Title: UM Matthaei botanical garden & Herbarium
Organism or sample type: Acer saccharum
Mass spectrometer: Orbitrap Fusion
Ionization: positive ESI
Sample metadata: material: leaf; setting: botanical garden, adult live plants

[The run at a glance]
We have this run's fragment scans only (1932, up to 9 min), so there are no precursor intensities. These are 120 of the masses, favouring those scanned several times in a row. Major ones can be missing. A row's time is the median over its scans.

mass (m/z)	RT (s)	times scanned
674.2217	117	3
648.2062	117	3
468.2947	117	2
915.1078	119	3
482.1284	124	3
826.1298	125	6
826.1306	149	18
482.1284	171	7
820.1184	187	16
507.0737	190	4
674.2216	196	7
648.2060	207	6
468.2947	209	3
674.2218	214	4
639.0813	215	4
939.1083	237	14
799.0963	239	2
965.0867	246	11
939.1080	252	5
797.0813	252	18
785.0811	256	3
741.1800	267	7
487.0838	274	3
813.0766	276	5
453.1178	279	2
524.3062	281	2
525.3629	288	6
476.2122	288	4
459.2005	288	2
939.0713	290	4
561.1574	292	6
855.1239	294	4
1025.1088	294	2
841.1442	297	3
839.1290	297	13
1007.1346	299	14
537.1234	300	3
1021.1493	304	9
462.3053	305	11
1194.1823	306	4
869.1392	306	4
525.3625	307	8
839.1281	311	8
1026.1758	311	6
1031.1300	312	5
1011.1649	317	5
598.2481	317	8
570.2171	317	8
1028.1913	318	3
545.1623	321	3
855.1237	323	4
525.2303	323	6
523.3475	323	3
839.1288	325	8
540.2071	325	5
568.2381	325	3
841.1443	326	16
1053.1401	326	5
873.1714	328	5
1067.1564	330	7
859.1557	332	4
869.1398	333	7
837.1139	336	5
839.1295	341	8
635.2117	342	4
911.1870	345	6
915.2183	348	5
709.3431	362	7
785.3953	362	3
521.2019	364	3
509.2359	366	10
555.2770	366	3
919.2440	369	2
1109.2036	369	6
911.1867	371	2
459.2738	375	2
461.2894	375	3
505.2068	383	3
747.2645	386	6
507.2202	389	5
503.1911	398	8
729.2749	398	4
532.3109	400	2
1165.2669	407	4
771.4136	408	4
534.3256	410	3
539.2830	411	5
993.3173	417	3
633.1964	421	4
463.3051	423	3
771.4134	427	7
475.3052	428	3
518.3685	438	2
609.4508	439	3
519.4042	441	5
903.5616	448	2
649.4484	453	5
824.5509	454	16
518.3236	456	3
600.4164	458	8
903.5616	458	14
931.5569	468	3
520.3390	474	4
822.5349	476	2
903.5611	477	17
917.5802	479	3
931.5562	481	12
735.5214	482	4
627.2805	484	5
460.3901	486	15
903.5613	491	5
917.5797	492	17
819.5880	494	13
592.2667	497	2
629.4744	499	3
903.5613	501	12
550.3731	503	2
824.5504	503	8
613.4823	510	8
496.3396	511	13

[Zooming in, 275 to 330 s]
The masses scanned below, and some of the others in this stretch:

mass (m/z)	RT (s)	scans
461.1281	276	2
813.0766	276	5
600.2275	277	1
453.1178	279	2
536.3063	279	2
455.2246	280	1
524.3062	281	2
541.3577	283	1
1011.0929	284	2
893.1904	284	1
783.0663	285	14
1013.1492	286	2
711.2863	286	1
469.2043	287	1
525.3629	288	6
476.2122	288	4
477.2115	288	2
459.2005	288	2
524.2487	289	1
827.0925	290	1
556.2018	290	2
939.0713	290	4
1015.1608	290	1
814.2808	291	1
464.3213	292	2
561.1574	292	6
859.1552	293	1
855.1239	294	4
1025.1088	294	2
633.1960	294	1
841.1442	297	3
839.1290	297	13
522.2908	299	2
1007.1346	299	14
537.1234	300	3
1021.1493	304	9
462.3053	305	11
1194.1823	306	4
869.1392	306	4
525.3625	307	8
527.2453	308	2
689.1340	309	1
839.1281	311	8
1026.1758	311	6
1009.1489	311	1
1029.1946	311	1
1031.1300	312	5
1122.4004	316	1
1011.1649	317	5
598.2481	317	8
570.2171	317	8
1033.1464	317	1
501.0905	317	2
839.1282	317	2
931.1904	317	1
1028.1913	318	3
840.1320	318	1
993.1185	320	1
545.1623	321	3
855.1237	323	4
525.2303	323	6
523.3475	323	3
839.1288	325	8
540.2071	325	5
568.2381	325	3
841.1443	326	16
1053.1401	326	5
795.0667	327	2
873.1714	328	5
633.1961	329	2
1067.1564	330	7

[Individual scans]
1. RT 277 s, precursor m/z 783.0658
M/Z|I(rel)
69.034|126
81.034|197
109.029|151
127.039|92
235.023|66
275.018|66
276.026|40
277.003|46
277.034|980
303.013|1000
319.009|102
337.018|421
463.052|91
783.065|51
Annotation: Ion C34H23O22+, likely [M+H]+ of C34H22O22; structure open. Class: Tannins.
Peak formulas, by exact mass:
- 69.034: C4H5O+
- 81.034: C5H5O+
- 109.029: C6H5O2+
- 235.023: C11H7O6+
- 275.018: C13H7O7+
- 277.034: C13H9O7+
- 337.018: C14H9O10+
- 463.052: C20H15O13+
- 783.065: C34H23O22+ precursor

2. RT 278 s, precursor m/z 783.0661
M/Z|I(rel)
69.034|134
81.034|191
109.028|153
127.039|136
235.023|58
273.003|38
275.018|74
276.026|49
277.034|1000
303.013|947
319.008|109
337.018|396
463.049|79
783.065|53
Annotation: Ion C34H23O22+, likely [M+H]+ of C34H22O22; structure open.
Peak formulas, by exact mass:
- 69.034: C4H5O+
- 81.034: C5H5O+
- 109.028: C6H5O2+
- 235.023: C11H7O6+
- 275.018: C13H7O7+
- 277.034: C13H9O7+
- 337.018: C14H9O10+
- 463.049: C20H15O13+
- 783.065: C34H23O22+ precursor

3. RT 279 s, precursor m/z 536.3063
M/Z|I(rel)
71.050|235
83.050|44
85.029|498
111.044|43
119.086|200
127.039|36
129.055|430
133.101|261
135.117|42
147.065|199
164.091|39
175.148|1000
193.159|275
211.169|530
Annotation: Ion C25H46NO11+, likely [M+NH4]+ of C25H42O11; structure open.
Peak formulas, by exact mass:
- 71.050: C4H7O+
- 83.050: C5H7O+
- 85.029: C4H5O2+
- 111.044: C6H7O2+
- 119.086: C9H11+
- 129.055: C6H9O3+
- 133.101: C10H13+
- 135.117: C10H15+
- 147.065: C6H11O4+
- 175.148: C13H19+
- 193.159: C13H21O+
- 211.169: C13H23O2+

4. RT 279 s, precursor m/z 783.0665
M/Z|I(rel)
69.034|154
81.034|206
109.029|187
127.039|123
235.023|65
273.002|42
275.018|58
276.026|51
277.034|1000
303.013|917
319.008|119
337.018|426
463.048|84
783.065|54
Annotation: Ion C34H23O22+, likely [M+H]+ of C34H22O22; structure open.
Peak formulas, by exact mass:
- 69.034: C4H5O+
- 81.034: C5H5O+
- 109.029: C6H5O2+
- 235.023: C11H7O6+
- 275.018: C13H7O7+
- 277.034: C13H9O7+
- 337.018: C14H9O10+
- 783.065: C34H23O22+ precursor

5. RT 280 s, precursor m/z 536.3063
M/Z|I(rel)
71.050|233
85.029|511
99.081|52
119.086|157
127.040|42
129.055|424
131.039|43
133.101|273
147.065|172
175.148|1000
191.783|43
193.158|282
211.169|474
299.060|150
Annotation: Ion C25H46NO11+, likely [M+NH4]+ of C25H42O11; structure open.
Peak formulas, by exact mass:
- 71.050: C4H7O+
- 85.029: C4H5O2+
- 99.081: C6H11O+
- 119.086: C9H11+
- 129.055: C6H9O3+
- 133.101: C10H13+
- 147.065: C6H11O4+
- 175.148: C13H19+
- 193.158: C13H21O+
- 211.169: C13H23O2+
- 299.060: C9H15O11+

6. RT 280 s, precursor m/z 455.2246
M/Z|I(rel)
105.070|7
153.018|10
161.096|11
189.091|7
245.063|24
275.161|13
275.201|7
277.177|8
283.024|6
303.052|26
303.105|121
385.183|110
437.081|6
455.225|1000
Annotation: Ion C21H36NaO9+, likely [M+Na]+ of C21H36O9; structure open.
Peak formulas, by exact mass:
- 105.070: C8H9+
- 153.018: C7H5O4+
- 161.096: C11H13O+
- 189.091: C12H13O2+
- 245.063: C8H14NaO7+
- 275.161: C15H24NaO3+
- 275.201: C18H27O2+
- 277.177: C15H26NaO3+
- 303.105: C11H20NaO8+
- 385.183: C17H30NaO8+
- 455.225: C21H36NaO9+ precursor

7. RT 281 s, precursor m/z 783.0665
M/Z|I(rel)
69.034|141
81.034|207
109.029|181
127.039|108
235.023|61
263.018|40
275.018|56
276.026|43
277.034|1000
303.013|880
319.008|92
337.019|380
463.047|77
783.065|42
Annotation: Ion C34H23O22+, likely [M+H]+ of C34H22O22; structure open. Class: Tannins.
Peak formulas, by exact mass:
- 69.034: C4H5O+
- 81.034: C5H5O+
- 109.029: C6H5O2+
- 235.023: C11H7O6+
- 263.018: C12H7O7+
- 275.018: C13H7O7+
- 277.034: C13H9O7+
- 337.019: C14H9O10+
- 783.065: C34H23O22+ precursor

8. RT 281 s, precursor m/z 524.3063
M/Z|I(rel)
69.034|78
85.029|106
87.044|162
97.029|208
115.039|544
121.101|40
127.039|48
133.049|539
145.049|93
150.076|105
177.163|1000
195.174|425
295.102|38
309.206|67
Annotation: Level 2: C24H42O11 | [M+NH4]+ | C(=CC(C)O)C1C(C)CC(OC2OC(COC3OCC(O)(CO)C3O)C(O)C(O)C2O)CC1(C)C Isomers are not excluded.
Peak formulas, by exact mass:
- 85.029: C4H5O2+
- 87.044: C4H7O2+
- 97.029: C5H5O2+
- 115.039: C5H7O3+
- 121.101: C9H13+
- 133.049: C5H9O4+
- 145.049: C6H9O4+
- 150.076: C5H12NO4+
- 177.163: C13H21+
- 195.174: C13H23O+
- 295.102: C11H19O9+

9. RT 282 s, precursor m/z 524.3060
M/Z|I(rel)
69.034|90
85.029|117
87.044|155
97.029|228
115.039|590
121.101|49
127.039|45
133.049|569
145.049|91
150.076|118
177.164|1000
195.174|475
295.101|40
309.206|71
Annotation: Level 2: C24H42O11 | [M+NH4]+ | CC(O)C=CC1C(C)CC(OC2OC(COC3OCC(O)(CO)C3O)C(O)C(O)C2O)CC1(C)C Isomers are not excluded.
Peak formulas, by exact mass:
- 85.029: C4H5O2+
- 87.044: C4H7O2+
- 97.029: C5H5O2+
- 115.039: C5H7O3+
- 121.101: C9H13+
- 133.049: C5H9O4+
- 145.049: C6H9O4+
- 150.076: C5H12NO4+
- 177.164: C13H21+
- 195.174: C13H23O+
- 295.101: C11H19O9+

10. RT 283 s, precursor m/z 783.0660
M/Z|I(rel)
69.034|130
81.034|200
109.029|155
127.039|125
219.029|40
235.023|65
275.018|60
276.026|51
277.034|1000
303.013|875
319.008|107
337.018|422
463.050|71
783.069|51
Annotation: Ion C34H23O22+, likely [M+H]+ of C34H22O22; structure open.
Peak formulas, by exact mass:
- 69.034: C4H5O+
- 81.034: C5H5O+
- 109.029: C6H5O2+
- 219.029: C11H7O5+
- 235.023: C11H7O6+
- 275.018: C13H7O7+
- 277.034: C13H9O7+
- 337.018: C14H9O10+
- 463.050: C20H15O13+
- 783.069: C34H23O22+ precursor

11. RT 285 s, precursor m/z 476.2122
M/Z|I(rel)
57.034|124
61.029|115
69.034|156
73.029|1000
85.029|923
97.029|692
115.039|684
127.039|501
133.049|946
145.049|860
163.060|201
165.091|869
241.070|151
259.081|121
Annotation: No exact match. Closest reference: Glucopyranoside, 2-phenylethyl 2-O-beta-D-xylopyranosyl-, OCC1OC(OCCc2ccccc2)C(OC2OCC(O)C(O)C2O)C(O)C1O ([M+NH4]+ 434.2021), shifted by +42.0106 (+C2H2O). Ion C21H34NO11+, neutral C21H30O11. Treat the relationship as a lead only.
Peak formulas, by exact mass:
- 57.034: C3H5O+
- 61.029: C2H5O2+
- 69.034: C4H5O+
- 73.029: C3H5O2+
- 85.029: C4H5O2+
- 97.029: C5H5O2+
- 115.039: C5H7O3+
- 133.049: C5H9O4+
- 145.049: C6H9O4+
- 163.060: C6H11O5+
- 241.070: C11H13O6+
- 259.081: C11H15O7+

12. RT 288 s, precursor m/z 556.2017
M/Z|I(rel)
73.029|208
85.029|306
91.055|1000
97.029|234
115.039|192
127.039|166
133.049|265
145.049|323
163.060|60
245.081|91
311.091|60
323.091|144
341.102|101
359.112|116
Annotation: Ion C25H34NO13+, likely [M+NH4]+ of C25H30O13; structure open.
Chance of each structure for C25H30O13 [M+NH4]+:
- O=C(OCc1ccccc1)c1cc(O)ccc1OC1OC(COC2OCC(O)C(O)C2O)C(O)C(O)C1O (in silico) (0.08)
- O=C(OCc1ccccc1)c1c(O)cccc1OC1OC(COC2OCC(O)C(O)C2O)C(O)C(O)C1O (in silico) (0.05)
- O=C(OCc1ccccc1)c1ccc(OC2OC(COC3OCC(O)C(O)C3O)C(O)C(O)C2O)cc1O (0.04)
- not listed (0.83)
Peak formulas, by exact mass:
- 73.029: C3H5O2+
- 85.029: C4H5O2+
- 91.055: C7H7+
- 97.029: C5H5O2+
- 115.039: C5H7O3+
- 133.049: C5H9O4+
- 145.049: C6H9O4+
- 163.060: C6H11O5+
- 245.081: C14H13O4+
- 359.112: C19H19O7+

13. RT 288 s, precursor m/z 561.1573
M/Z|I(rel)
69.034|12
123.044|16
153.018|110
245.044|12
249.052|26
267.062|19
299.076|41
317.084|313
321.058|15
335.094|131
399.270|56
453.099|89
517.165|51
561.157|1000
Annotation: Elutes with scan 12, and together they fit one molecule, C25H30O13, as [M+NH4]+ there and [M+Na]+ here. That would make the ion C25H30NaO13+.
Chance of each structure for C25H30O13 [M+Na]+:
- O=C(OCc1ccccc1)c1c(O)cccc1OC1OC(COC2OCC(O)C(O)C2O)C(O)C(O)C1O (in silico) (0.15)
- O=C(OCc1ccccc1)c1c(O)cccc1OC1OC(COC2OCC(O)(CO)C2O)C(O)C(O)C1O (0.08)
- not listed (0.77)
Peak formulas, by exact mass:
- 123.044: C7H7O2+
- 153.018: C7H5O4+
- 249.052: C14H10NaO3+
- 267.062: C14H12NaO4+
- 299.076: C13H15O8+
- 317.084: C11H18NaO9+
- 321.058: C13H14NaO8+
- 335.094: C11H20NaO10+
- 453.099: C18H22NaO12+
- 561.157: C25H30NaO13+ precursor

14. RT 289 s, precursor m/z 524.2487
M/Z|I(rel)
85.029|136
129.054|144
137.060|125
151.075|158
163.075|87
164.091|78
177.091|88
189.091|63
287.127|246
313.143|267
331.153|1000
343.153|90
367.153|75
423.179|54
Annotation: Putatively Icariside E4 (C26H34O10, [M+NH4]+): COc1cc(C2Oc3c(OC)cc(CCCO)cc3C2CO)ccc1OC1OC(C)C(O)C(O)C1O No standard was run, so an isomer is possible.
Peak formulas, by exact mass:
- 85.029: C4H5O2+
- 129.054: C6H9O3+
- 137.060: C8H9O2+
- 151.075: C9H11O2+
- 163.075: C10H11O2+
- 164.091: C6H14NO4+
- 177.091: C11H13O2+
- 287.127: C17H19O4+
- 313.143: C19H21O4+
- 331.153: C19H23O5+
- 343.153: C20H23O5+
- 423.179: C25H27O6+

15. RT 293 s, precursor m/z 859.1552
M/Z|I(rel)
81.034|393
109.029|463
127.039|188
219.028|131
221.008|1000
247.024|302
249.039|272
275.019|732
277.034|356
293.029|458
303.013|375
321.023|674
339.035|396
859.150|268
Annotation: Tentative composition C38H35O23+.
Peak formulas, by exact mass:
- 81.034: C5H5O+
- 109.029: C6H5O2+
- 219.028: C11H7O5+
- 247.024: C12H7O6+
- 249.039: C12H9O6+
- 275.019: C13H7O7+
- 277.034: C13H9O7+
- 293.029: C13H9O8+
- 321.023: C14H9O9+
- 339.035: C14H11O10+
- 859.150: C38H35O23+ precursor

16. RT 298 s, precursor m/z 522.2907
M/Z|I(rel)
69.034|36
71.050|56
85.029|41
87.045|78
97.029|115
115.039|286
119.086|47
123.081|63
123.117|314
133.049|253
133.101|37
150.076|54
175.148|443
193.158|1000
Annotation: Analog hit: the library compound | CC(O)C=CC1C(C)CC(OC2OC(COC3OCC(O)(CO)C3O)C(O)C(O)C2O)CC1(C)C | [M+NH4]+ | delta -2.0157 | -H2. So [M+NH4]+ of C24H40O11. The formula is firmer than the structure.
Peak formulas, by exact mass:
- 69.034: C4H5O+
- 85.029: C4H5O2+
- 87.045: C4H7O2+
- 97.029: C5H5O2+
- 115.039: C5H7O3+
- 119.086: C9H11+
- 133.049: C5H9O4+
- 133.101: C10H13+
- 150.076: C5H12NO4+
- 175.148: C13H19+
- 193.158: C13H21O+

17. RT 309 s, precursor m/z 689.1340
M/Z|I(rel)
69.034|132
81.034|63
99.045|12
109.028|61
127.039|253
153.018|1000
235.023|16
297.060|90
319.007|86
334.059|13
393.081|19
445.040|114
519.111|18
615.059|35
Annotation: Ion C31H29O18+, likely [M+H]+ of C31H28O18; structure open.
Peak formulas, by exact mass:
- 69.034: C4H5O+
- 81.034: C5H5O+
- 109.028: C6H5O2+
- 153.018: C7H5O4+
- 297.060: C13H13O8+
- 445.040: C20H13O12+

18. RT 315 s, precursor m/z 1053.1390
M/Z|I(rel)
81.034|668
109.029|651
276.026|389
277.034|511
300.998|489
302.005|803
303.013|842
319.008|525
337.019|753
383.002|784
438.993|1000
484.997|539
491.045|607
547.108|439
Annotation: Tentative composition C46H37O29+.
Peak formulas, by exact mass:
- 81.034: C5H5O+
- 109.029: C6H5O2+
- 276.026: C13H8O7+•
- 277.034: C13H9O7+
- 337.019: C14H9O10+
- 491.045: C21H15O14+

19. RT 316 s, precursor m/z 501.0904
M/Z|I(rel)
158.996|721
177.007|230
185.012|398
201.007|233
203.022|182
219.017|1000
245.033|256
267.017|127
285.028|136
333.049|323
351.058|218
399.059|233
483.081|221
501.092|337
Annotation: Precursor loses H2O to 483.081.

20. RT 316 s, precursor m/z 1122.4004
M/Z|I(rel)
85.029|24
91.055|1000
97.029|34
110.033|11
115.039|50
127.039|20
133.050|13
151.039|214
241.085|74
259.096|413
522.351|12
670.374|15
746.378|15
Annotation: Ion C52H68NO26+, likely [2M+NH4]+ of C26H32O13; structure open. This ion alone may not settle the call.
Peak formulas, by exact mass:
- 91.055: C7H7+
- 115.039: C5H7O3+
- 151.039: C8H7O3+
- 241.085: C15H13O3+
- 259.096: C15H15O4+

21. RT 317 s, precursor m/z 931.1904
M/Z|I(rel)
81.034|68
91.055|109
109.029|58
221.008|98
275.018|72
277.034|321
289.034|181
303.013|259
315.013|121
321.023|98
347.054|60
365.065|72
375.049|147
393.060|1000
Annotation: Small ions: 109.029 C6H5O2+, 91.055 C7H7+, 81.034 C5H5O+.

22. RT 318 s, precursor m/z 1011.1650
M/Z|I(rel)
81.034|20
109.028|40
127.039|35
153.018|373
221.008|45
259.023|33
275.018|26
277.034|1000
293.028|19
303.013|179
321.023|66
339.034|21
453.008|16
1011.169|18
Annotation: The ion is C45H39O27+. This ion alone may not settle the call.
Peak formulas, by exact mass:
- 153.018: C7H5O4+
- 277.034: C13H9O7+
- 321.023: C14H9O9+
- 1011.169: C45H39O27+ precursor

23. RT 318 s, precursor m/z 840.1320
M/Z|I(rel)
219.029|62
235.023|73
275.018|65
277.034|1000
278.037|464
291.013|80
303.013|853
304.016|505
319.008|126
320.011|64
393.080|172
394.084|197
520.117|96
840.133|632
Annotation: Tentative composition C38H31O22+. What was isolated is the M+1 isotope of that ion.

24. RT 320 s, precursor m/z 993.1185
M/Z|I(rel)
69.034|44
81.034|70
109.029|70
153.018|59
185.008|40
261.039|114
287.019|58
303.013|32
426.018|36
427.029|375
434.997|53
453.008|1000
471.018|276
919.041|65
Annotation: Small ions: 109.029 C6H5O2+, 81.034 C5H5O+.

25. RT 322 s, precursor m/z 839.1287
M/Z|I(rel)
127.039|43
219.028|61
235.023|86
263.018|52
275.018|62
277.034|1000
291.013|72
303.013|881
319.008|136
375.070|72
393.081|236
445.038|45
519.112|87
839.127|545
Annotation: Ion C38H31O22+, likely [M+H]+ of C38H30O22; structure open.
Peak formulas, by exact mass:
- 219.028: C11H7O5+
- 235.023: C11H7O6+
- 263.018: C12H7O7+
- 275.018: C13H7O7+
- 277.034: C13H9O7+
- 291.013: C13H7O8+
- 375.070: C18H15O9+
- 393.081: C18H17O10+
- 445.038: C20H13O12+
- 519.112: C24H23O13+
- 839.127: C38H31O22+ precursor

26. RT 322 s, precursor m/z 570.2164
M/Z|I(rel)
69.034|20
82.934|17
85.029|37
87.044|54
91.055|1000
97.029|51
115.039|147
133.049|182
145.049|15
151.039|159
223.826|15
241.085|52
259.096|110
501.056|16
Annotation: Elutes with scan 20, and together they fit one molecule, C26H32O13, as [2M+NH4]+ there and [M+NH4]+ here. The ion is then C26H36NO13+.
Peak formulas, by exact mass:
- 87.044: C4H7O2+
- 91.055: C7H7+
- 97.029: C5H5O2+
- 115.039: C5H7O3+
- 133.049: C5H9O4+
- 151.039: C8H7O3+
- 241.085: C15H13O3+
- 259.096: C15H15O4+

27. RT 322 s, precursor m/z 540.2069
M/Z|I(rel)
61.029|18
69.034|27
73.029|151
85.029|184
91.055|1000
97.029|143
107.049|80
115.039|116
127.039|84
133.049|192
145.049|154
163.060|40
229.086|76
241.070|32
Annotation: Ion C25H34NO12+, likely [M+NH4]+ of C25H30O12; structure open.
Peak formulas, by exact mass:
- 73.029: C3H5O2+
- 85.029: C4H5O2+
- 91.055: C7H7+
- 97.029: C5H5O2+
- 107.049: C7H7O+
- 115.039: C5H7O3+
- 133.049: C5H9O4+
- 145.049: C6H9O4+
- 229.086: C14H13O3+

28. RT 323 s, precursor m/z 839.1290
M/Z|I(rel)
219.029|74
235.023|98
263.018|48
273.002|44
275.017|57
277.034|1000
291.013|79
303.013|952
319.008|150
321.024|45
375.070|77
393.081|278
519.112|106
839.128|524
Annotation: Ion C38H31O22+, likely [M+H]+ of C38H30O22; structure open. Class: Tannins.
Peak formulas, by exact mass:
- 219.029: C11H7O5+
- 235.023: C11H7O6+
- 263.018: C12H7O7+
- 275.017: C13H7O7+
- 277.034: C13H9O7+
- 291.013: C13H7O8+
- 321.024: C14H9O9+
- 375.070: C18H15O9+
- 393.081: C18H17O10+
- 519.112: C24H23O13+
- 839.128: C38H31O22+ precursor

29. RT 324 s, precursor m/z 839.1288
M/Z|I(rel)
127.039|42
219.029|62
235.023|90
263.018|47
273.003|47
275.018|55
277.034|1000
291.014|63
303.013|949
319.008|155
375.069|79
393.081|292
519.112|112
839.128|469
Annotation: Ion C38H31O22+, likely [M+H]+ of C38H30O22; structure open.
Peak formulas, by exact mass:
- 219.029: C11H7O5+
- 235.023: C11H7O6+
- 263.018: C12H7O7+
- 275.018: C13H7O7+
- 277.034: C13H9O7+
- 291.014: C13H7O8+
- 375.069: C18H15O9+
- 393.081: C18H17O10+
- 519.112: C24H23O13+
- 839.128: C38H31O22+ precursor

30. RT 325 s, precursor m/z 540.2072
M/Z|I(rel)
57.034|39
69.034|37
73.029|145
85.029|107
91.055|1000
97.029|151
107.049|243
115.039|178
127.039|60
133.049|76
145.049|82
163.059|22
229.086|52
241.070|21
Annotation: Ion C25H34NO12+, likely [M+NH4]+ of C25H30O12; structure open.
Peak formulas, by exact mass:
- 73.029: C3H5O2+
- 85.029: C4H5O2+
- 91.055: C7H7+
- 97.029: C5H5O2+
- 107.049: C7H7O+
- 115.039: C5H7O3+
- 133.049: C5H9O4+
- 145.049: C6H9O4+
- 229.086: C14H13O3+

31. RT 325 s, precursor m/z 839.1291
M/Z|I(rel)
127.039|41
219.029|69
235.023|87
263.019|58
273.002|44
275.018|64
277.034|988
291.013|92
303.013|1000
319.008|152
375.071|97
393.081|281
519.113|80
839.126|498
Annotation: Ion C38H31O22+, likely [M+H]+ of C38H30O22; structure open.
Peak formulas, by exact mass:
- 219.029: C11H7O5+
- 235.023: C11H7O6+
- 263.019: C12H7O7+
- 275.018: C13H7O7+
- 277.034: C13H9O7+
- 291.013: C13H7O8+
- 375.071: C18H15O9+
- 393.081: C18H17O10+
- 519.113: C24H23O13+
- 839.126: C38H31O22+ precursor

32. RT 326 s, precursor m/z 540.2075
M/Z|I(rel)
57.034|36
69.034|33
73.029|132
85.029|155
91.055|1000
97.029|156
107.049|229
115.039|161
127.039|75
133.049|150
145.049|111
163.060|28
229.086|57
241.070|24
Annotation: Ion C25H34NO12+, likely [M+NH4]+ of C25H30O12; structure open.
Peak formulas, by exact mass:
- 73.029: C3H5O2+
- 85.029: C4H5O2+
- 91.055: C7H7+
- 97.029: C5H5O2+
- 107.049: C7H7O+
- 115.039: C5H7O3+
- 133.049: C5H9O4+
- 145.049: C6H9O4+
- 229.086: C14H13O3+

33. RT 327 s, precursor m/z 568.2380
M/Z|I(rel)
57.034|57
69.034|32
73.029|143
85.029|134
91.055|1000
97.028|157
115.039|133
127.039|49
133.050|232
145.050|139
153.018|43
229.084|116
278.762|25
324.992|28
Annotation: Ion C27H38NO12+, likely [M+NH4]+ of C27H34O12; structure open.
Peak formulas, by exact mass:
- 57.034: C3H5O+
- 73.029: C3H5O2+
- 85.029: C4H5O2+
- 91.055: C7H7+
- 97.028: C5H5O2+
- 115.039: C5H7O3+
- 133.050: C5H9O4+
- 145.050: C6H9O4+
- 153.018: C7H5O4+

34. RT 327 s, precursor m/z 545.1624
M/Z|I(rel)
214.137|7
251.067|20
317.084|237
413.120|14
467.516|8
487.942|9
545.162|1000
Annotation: Appears at about the same time as scan 27, and together they fit one molecule, C25H30O12, as [M+NH4]+ there and [M+Na]+ here. That would make the ion C25H30NaO12+.
Peak formulas, by exact mass:
- 251.067: C14H12NaO3+
- 317.084: C11H18NaO9+
- 413.120: C20H22NaO8+
- 545.162: C25H30NaO12+ precursor

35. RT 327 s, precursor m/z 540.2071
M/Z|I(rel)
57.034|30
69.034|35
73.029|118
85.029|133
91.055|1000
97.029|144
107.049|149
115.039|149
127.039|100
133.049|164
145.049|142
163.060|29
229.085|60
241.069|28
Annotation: Ion C25H34NO12+, likely [M+NH4]+ of C25H30O12; structure open.
Peak formulas, by exact mass:
- 73.029: C3H5O2+
- 85.029: C4H5O2+
- 91.055: C7H7+
- 97.029: C5H5O2+
- 107.049: C7H7O+
- 115.039: C5H7O3+
- 133.049: C5H9O4+
- 145.049: C6H9O4+
- 229.085: C14H13O3+

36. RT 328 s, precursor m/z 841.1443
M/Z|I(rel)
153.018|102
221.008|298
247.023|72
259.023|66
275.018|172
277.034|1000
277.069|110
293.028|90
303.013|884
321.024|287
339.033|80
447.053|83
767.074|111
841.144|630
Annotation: Tentative composition C38H33O22+.
Peak formulas, by exact mass:
- 153.018: C7H5O4+
- 247.023: C12H7O6+
- 259.023: C13H7O6+
- 275.018: C13H7O7+
- 277.034: C13H9O7+
- 293.028: C13H9O8+
- 321.024: C14H9O9+
- 447.053: C20H15O12+
- 767.074: C34H23O21+
- 841.144: C38H33O22+ precursor

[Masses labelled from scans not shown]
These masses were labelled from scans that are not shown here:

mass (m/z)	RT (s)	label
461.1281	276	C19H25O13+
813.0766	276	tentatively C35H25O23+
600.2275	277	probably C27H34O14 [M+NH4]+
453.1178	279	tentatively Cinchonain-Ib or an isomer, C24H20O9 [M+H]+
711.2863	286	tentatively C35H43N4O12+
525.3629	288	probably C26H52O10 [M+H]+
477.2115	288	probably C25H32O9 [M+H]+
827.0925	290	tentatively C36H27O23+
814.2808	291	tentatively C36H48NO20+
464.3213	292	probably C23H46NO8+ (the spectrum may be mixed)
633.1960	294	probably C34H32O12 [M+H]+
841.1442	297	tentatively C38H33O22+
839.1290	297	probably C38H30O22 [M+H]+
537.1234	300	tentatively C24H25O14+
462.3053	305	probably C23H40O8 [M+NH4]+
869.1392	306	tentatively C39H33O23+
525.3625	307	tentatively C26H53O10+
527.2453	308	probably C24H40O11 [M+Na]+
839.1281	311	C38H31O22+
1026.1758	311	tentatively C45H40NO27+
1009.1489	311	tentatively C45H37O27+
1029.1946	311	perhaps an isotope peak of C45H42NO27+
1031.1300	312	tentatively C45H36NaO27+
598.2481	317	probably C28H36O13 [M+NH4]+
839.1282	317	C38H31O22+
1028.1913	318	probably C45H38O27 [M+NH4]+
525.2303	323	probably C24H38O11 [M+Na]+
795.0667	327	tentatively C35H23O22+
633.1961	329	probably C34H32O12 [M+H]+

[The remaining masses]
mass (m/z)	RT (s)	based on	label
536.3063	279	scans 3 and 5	probably C25H42O11 [M+NH4]+
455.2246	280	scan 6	probably C21H36O9 [M+Na]+
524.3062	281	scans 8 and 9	putatively CC(O)C=CC1C(C)CC(OC2OC(COC3OCC(O)(CO)C3O)C(O)C(O)C2O)CC1(C)C or an isomer, C24H42O11 [M+NH4]+
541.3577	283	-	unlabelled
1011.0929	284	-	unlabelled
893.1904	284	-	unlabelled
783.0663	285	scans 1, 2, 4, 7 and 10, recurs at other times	probably C34H22O22 [M+H]+ (perhaps background, or a peak's tail)
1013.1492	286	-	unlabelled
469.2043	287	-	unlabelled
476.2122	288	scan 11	probably C21H30O11 [M+NH4]+
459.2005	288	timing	probably [M+H-H2O]+ of the molecule that gives 477.2115 (C25H32O9)
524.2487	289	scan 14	putatively Icariside E4 or an isomer, C26H34O10 [M+NH4]+
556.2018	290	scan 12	probably C25H30O13 [M+NH4]+
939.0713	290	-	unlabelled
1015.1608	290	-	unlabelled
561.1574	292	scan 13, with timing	probably [M+Na]+ of the molecule that gives 556.2018 (C25H30O13)
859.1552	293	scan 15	tentatively C38H35O23+
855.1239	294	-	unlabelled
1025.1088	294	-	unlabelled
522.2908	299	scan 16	probably C24H40O11 [M+NH4]+
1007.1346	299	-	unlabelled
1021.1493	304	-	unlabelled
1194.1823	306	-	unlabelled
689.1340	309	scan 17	probably C31H28O18 [M+H]+
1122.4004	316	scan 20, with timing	probably [2M+NH4]+ of the molecule that gives 570.2171 (C26H32O13)
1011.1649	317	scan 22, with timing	probably [M+H]+ of the molecule that gives 1028.1913 (C45H38O27)
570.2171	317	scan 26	probably C26H32O13 [M+NH4]+
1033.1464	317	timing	probably [M+Na]+ of the molecule that gives 1028.1913 (C45H38O27)
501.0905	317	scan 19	unlabelled
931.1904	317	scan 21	unlabelled
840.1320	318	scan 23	perhaps an isotope peak of C38H31O22+
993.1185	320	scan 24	unlabelled
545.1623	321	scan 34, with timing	probably [M+Na]+ of the molecule that gives 540.2071 (C25H30O12)
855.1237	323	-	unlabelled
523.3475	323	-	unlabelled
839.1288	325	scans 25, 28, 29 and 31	probably C38H30O22 [M+H]+
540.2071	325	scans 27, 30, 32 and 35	probably C25H30O12 [M+NH4]+
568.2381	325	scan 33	probably C27H34O12 [M+NH4]+
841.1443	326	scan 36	tentatively C38H33O22+
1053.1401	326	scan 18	tentatively C46H37O29+
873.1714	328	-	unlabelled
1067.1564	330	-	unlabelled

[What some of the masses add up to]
- At 288 s, 2 masses probably come from one molecule, C25H32O9: 477.2115 [M+H]+ and 459.2005 [M+H-H2O]+.
- At 290 s, 2 masses probably come from one molecule, C25H30O13: 556.2018 [M+NH4]+ and 561.1574 [M+Na]+.
- At 317 s, 2 masses probably come from one molecule, C26H32O13: 570.2171 [M+NH4]+ and 1122.4004 [2M+NH4]+.
- At 318 s, 3 masses probably come from one molecule, C45H38O27: 1028.1913 [M+NH4]+, 1011.1649 [M+H]+ and 1033.1464 [M+Na]+.
- At 325 s, 2 masses probably come from one molecule, C25H30O12: 540.2071 [M+NH4]+ and 545.1623 [M+Na]+.